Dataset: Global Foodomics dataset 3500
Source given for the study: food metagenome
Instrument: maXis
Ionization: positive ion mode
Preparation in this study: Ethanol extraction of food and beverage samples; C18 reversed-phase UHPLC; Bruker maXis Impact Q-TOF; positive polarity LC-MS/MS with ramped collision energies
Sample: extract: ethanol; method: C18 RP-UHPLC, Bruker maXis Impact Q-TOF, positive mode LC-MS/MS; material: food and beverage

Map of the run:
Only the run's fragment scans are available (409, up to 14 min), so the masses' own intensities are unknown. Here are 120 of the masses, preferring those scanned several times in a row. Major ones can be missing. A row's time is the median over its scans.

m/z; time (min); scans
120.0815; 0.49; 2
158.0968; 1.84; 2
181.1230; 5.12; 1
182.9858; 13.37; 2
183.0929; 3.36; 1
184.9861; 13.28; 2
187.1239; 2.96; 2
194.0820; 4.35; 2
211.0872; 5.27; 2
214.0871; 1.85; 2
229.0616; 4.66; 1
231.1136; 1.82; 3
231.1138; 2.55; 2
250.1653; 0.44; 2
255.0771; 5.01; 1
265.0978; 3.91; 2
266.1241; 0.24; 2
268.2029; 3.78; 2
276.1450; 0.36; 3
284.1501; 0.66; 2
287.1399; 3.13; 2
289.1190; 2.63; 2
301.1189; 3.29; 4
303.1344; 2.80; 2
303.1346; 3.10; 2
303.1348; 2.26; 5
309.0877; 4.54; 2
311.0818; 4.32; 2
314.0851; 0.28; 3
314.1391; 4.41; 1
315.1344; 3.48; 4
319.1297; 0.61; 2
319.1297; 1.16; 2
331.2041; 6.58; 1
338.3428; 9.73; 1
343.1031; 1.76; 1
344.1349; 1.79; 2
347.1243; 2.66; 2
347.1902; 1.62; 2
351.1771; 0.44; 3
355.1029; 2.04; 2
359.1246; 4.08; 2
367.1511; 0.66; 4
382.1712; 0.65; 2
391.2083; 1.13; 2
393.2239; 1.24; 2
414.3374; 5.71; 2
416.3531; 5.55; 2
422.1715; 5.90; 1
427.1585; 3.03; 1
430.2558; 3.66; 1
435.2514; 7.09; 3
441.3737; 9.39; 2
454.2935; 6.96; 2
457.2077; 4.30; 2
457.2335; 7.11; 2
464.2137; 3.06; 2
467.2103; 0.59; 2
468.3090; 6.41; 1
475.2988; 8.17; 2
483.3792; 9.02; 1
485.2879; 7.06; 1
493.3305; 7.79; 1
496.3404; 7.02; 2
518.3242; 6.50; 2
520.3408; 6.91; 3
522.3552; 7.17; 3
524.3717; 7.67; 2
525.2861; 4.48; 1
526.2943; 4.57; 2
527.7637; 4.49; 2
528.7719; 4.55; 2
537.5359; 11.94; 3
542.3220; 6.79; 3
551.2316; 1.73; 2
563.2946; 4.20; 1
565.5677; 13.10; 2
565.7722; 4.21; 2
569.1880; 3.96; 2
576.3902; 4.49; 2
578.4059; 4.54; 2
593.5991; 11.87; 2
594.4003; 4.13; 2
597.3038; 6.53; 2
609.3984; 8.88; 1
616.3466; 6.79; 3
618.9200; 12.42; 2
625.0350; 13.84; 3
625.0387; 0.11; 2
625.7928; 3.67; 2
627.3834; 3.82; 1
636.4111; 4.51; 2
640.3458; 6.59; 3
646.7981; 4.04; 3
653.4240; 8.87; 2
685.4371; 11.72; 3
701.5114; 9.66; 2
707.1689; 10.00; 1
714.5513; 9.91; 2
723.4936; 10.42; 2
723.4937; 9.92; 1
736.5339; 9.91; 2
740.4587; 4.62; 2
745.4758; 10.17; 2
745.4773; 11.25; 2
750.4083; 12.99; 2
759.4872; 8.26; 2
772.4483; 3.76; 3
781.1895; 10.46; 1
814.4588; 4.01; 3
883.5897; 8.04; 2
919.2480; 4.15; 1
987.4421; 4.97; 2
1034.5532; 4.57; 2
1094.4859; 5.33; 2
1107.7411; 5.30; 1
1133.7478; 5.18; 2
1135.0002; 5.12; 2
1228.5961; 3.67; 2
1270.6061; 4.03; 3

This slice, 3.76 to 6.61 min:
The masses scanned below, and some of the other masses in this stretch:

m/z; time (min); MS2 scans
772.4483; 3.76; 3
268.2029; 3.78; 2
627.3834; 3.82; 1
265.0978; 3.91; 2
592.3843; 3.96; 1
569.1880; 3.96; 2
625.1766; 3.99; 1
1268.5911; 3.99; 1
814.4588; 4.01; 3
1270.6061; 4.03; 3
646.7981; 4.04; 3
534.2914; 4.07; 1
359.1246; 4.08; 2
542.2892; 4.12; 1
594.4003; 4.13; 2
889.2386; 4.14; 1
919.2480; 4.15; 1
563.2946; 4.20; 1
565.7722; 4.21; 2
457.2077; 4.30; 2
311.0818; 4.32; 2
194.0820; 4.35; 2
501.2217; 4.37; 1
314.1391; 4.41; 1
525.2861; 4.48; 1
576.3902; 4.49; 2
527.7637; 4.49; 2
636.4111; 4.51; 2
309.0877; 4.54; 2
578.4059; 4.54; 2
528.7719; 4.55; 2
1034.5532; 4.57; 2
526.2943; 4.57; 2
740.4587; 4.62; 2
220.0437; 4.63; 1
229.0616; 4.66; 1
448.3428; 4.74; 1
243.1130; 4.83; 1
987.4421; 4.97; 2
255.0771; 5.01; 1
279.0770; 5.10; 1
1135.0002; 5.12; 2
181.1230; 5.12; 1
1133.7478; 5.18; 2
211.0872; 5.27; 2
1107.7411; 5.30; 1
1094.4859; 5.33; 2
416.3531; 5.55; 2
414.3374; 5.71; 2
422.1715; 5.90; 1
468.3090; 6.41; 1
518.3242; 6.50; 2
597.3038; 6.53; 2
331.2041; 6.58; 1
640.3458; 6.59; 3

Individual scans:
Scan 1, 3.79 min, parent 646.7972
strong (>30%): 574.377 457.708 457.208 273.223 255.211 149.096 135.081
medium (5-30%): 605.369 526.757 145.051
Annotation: Small ions: 135.081 C9H11O+.

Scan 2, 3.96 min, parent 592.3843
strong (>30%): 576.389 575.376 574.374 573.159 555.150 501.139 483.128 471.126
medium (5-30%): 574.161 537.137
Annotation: Best ion formula, uncertain: C33H54NO8+. This scan alone may not settle the call.

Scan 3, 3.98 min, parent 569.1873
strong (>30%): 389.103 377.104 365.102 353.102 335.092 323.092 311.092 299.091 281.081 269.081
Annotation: Ion C26H33O14+, likely [M+H]+ of C26H32O14; structure open. Some main peaks are unassigned, so the spectrum may be mixed.

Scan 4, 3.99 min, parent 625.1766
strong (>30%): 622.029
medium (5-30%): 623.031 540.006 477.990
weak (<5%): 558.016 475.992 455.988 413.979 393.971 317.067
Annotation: Composition C28H33O16+; not identified further. Some main peaks are unassigned, so the spectrum may be mixed.

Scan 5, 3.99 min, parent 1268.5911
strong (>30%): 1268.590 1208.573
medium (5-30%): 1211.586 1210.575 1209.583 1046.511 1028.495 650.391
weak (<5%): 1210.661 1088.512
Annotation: Ion C58H94NO29+, likely [M+H]+ of C58H93NO29; structure open.
Peak formulas, by exact mass: m/z 1268.590 C58H94NO29+ (precursor); m/z 1209.583 C56H91NO27+•; m/z 1208.573 C56H90NO27+ (C2H4O2 lost); m/z 1046.511 C46H80NO25+

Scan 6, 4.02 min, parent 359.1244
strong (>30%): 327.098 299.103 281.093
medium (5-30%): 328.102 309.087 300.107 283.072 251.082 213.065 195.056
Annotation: Ion C18H19N2O6+, likely [M+H]+ of C18H18N2O6; structure open.
Peak formulas, by exact mass: m/z 327.098 C17H15N2O5+ (CH4O lost); m/z 309.087 C17H13N2O4+; m/z 299.103 C16H15N2O4+ (C2H4O2 lost); m/z 283.072 C15H11N2O4+ (C3H8O2 lost); m/z 281.093 C16H13N2O3+ (C2H6O3 lost); m/z 251.082 C15H11N2O2+; m/z 195.056 C12H7N2O+

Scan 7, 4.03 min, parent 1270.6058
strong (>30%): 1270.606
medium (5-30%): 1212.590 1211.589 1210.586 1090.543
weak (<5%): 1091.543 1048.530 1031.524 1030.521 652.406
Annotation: Ion C58H94NO29+, likely [M+H]+ of C58H93NO29; structure open. What was isolated is the M+2 isotope of that ion.

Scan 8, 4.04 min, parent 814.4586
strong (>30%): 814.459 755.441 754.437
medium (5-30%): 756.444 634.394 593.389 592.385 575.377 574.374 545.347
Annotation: Losses from the precursor: C2H4O2 to 754.437, C6H12O6 to 634.394.

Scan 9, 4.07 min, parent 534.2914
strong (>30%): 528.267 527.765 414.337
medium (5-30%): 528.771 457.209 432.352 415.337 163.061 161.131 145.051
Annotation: Best ion formula, uncertain: C25H44NO11+. Some main peaks are unassigned, so the spectrum may be mixed.

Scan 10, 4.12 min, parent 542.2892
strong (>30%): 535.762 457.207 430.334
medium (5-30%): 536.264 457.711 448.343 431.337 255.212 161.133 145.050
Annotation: Small ions: 161.133 C12H17+.

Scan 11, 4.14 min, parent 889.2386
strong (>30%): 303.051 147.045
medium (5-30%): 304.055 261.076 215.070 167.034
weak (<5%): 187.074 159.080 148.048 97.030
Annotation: Composition C41H45O22+; not identified further. Likely class: Flavonoids.
Peak formulas, by exact mass: m/z 303.051 C15H11O7+; m/z 261.076 C14H13O5+; m/z 215.070 C13H11O3+; m/z 167.034 C8H7O4+; m/z 147.045 C9H7O2+; m/z 97.030 C5H5O2+

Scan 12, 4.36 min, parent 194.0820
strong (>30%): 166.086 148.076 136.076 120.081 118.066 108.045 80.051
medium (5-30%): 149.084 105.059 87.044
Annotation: Composition C10H12NO3+; not identified further.
Peak formulas, by exact mass: m/z 166.086 C9H12NO2+ (CO lost); m/z 149.084 C9H11NO+•; m/z 148.076 C9H10NO+ (CH2O2 lost); m/z 136.076 C8H10NO+ (C2H2O2 lost); m/z 120.081 C8H10N+ (C2H2O3 lost); m/z 118.066 C8H8N+ (C2H4O3 lost); m/z 108.045 C6H6NO+ (C4H6O2 lost); m/z 87.044 C4H7O2+

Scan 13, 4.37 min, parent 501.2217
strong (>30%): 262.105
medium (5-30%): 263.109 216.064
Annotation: Composition C24H34N2NaO8+; not identified further.
Peak formulas, by exact mass: m/z 262.105 C12H17NNaO4+; m/z 216.064 C10H11NNaO3+

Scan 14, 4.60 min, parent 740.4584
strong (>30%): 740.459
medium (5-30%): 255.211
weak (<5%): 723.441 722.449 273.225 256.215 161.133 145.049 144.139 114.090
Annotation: Losses from the precursor: H2O to 722.449. Small ions: 161.133 C12H17+, 144.139 C8H18NO+.

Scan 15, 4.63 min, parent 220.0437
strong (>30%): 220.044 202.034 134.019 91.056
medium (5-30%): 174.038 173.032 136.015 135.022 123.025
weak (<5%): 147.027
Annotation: Ion C11H10NO2S+, likely [M+H]+ of C11H9NO2S; structure open.
Peak formulas, by exact mass: m/z 220.044 C11H10NO2S+ (precursor); m/z 202.034 C11H8NOS+ (H2O lost); m/z 174.038 C10H8NS+ (CH2O2 lost); m/z 147.027 C9H7S+ (C2H3NO2 lost); m/z 134.019 C8H6S+•; m/z 91.056 C7H7+

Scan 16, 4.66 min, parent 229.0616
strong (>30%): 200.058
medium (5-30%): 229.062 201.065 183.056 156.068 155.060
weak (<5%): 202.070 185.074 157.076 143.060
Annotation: Ion C12H9N2O3+, likely [M+H]+ of C12H8N2O3; structure open.
Peak formulas, by exact mass: m/z 229.062 C12H9N2O3+ (precursor); m/z 200.058 C11H8N2O2+•; m/z 183.056 C11H7N2O+ (CH2O2 lost); m/z 157.076 C10H9N2+ (C2O3 lost)

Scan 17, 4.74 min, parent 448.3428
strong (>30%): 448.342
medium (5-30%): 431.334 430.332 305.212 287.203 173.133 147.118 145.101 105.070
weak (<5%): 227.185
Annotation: Composition C27H46NO4+; not identified further. Likely class: Steroids and steroid derivatives.
Peak formulas, by exact mass: m/z 448.342 C27H46NO4+ (precursor); m/z 430.332 C27H44NO3+ (H2O lost); m/z 305.212 C19H29O3+; m/z 287.203 C19H27O2+; m/z 173.133 C13H17+; m/z 147.118 C11H15+; m/z 145.101 C11H13+; m/z 105.070 C8H9+

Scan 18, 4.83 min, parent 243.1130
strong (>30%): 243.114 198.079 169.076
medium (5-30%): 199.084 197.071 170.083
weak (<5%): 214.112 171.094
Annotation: Ion C14H15N2O2+, likely [M+H]+ of C14H14N2O2; structure open.
Ranked candidates for C14H14N2O2 [M+H]+: 2-[(1-methyl-9H-pyrido[3,4-b]indol-7-yl)oxy]ethanol, Cc1nccc2c1[nH]c1cc(OCCO)ccc12 0.38; 6-methoxy harmine, COc1cc2[nH]c3c(C)nccc3c2cc1OC 0.07; not listed 0.55
Peak formulas, by exact mass: m/z 243.114 C14H15N2O2+ (precursor); m/z 198.079 C12H10N2O+•; m/z 197.071 C12H9N2O+ (C2H6O lost); m/z 169.076 C11H9N2+ (C3H6O2 lost)

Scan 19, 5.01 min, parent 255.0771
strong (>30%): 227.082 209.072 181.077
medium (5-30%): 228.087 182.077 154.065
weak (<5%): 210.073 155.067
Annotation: Ion C14H11N2O3+, likely [M+H]+ of C14H10N2O3; structure open.
Ranked candidates for C14H10N2O3 [M+H]+: 9H-Pyrido(3,4-b)indole-3-carboxylic acid, 1-acetyl-, CC(=O)c1nc(C(=O)O)cc2c1[nH]c1ccccc12 0.15; O=C(O)c1cc2c([nH]c3ccccc32)c(C=CO)n1 (in silico) 0.10; not listed 0.75
Peak formulas, by exact mass: m/z 227.082 C13H11N2O2+ (CO lost); m/z 209.072 C13H9N2O+ (CH2O2 lost); m/z 181.077 C12H9N2+ (C2H2O3 lost); m/z 154.065 C11H8N+

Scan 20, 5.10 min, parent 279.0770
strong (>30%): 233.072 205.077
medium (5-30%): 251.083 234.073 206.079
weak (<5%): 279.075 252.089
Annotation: Ion C16H11N2O3+, likely [M+H]+ of C16H10N2O3; structure open.
Ranked candidates for C16H10N2O3 [M+H]+: 1-(furan-3-yl)-9H-pyrido[3,4-b]indole-3-carboxylic acid, O=C(O)c1cc2c([nH]c3ccccc32)c(-c2ccoc2)n1 0.17; Dehydroxymethylflazine, O=C(O)c1cc2c([nH]c3ccccc32)c(-c2ccco2)n1 0.15; not listed 0.68
Peak formulas, by exact mass: m/z 279.075 C16H11N2O3+ (precursor); m/z 251.083 C15H11N2O2+ (CO lost); m/z 233.072 C15H9N2O+ (CH2O2 lost); m/z 205.077 C14H9N2+ (C2H2O3 lost)

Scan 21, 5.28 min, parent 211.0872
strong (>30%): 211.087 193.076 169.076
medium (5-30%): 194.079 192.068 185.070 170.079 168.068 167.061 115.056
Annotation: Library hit: 1-acetyl beta carboline; C13H10N2O; [M+H]+; CC(=O)c1nccc2c1[nH]c1ccccc12. (Alkaloids and derivatives / Harmala alkaloids).
Peak formulas, by exact mass: m/z 211.087 C13H11N2O+ (precursor); m/z 193.076 C13H9N2+ (H2O lost); m/z 169.076 C11H9N2+ (C2H2O lost); m/z 167.061 C11H7N2+ (C2H4O lost)

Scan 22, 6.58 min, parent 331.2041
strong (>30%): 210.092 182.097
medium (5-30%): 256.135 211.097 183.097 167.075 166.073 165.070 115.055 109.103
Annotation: Small ions: 115.055 C9H7+.

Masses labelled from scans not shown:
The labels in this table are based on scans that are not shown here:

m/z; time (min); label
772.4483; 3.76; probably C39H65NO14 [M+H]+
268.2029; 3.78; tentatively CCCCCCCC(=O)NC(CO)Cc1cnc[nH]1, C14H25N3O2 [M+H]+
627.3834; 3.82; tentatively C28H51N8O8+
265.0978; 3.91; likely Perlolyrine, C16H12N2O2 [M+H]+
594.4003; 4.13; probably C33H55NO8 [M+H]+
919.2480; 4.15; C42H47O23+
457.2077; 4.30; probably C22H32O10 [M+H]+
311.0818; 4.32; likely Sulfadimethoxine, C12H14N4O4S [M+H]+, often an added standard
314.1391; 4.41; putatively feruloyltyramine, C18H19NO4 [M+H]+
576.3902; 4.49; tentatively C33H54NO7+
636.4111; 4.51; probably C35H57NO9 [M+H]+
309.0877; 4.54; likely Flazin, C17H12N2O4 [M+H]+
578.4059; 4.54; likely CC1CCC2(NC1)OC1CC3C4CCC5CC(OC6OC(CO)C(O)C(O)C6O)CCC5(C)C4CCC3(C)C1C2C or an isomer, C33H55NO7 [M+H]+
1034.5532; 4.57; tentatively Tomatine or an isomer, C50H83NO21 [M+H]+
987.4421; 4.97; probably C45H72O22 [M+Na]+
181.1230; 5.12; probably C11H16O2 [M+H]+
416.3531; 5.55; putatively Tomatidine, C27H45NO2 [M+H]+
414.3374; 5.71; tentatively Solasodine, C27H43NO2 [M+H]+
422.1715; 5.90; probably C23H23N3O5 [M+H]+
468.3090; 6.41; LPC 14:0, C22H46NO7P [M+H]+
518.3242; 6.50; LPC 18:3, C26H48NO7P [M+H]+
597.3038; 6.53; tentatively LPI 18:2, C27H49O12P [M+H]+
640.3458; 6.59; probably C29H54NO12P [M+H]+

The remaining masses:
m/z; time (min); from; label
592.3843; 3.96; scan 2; tentatively C33H54NO8+
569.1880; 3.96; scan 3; probably C26H32O14 [M+H]+ (the spectrum may be mixed)
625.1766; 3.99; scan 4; probably C28H33O16+ (the spectrum may be mixed)
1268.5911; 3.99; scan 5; probably C58H93NO29 [M+H]+
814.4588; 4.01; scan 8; unlabelled
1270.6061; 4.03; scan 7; perhaps an isotope peak of C58H94NO29+
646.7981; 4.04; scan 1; unlabelled
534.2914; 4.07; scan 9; tentatively C25H44NO11+ (the spectrum may be mixed)
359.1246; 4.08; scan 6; probably C18H18N2O6 [M+H]+
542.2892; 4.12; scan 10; unlabelled
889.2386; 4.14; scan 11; C41H45O22+
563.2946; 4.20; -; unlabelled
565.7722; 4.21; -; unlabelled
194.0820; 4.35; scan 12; C10H12NO3+
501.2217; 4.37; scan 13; C24H34N2NaO8+
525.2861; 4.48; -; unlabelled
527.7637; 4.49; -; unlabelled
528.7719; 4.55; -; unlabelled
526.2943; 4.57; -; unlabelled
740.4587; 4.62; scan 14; unlabelled
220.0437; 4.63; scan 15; probably C11H9NO2S [M+H]+
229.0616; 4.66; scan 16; probably C12H8N2O3 [M+H]+
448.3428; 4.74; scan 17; C27H46NO4+
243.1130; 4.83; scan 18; probably C14H14N2O2 [M+H]+
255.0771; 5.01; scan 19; probably C14H10N2O3 [M+H]+
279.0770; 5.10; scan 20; probably C16H10N2O3 [M+H]+
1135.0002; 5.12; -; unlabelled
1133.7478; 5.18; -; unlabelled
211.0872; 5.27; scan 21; putatively 1-acetyl beta carboline, C13H10N2O [M+H]+
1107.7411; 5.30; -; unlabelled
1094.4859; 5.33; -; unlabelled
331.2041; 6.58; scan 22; unlabelled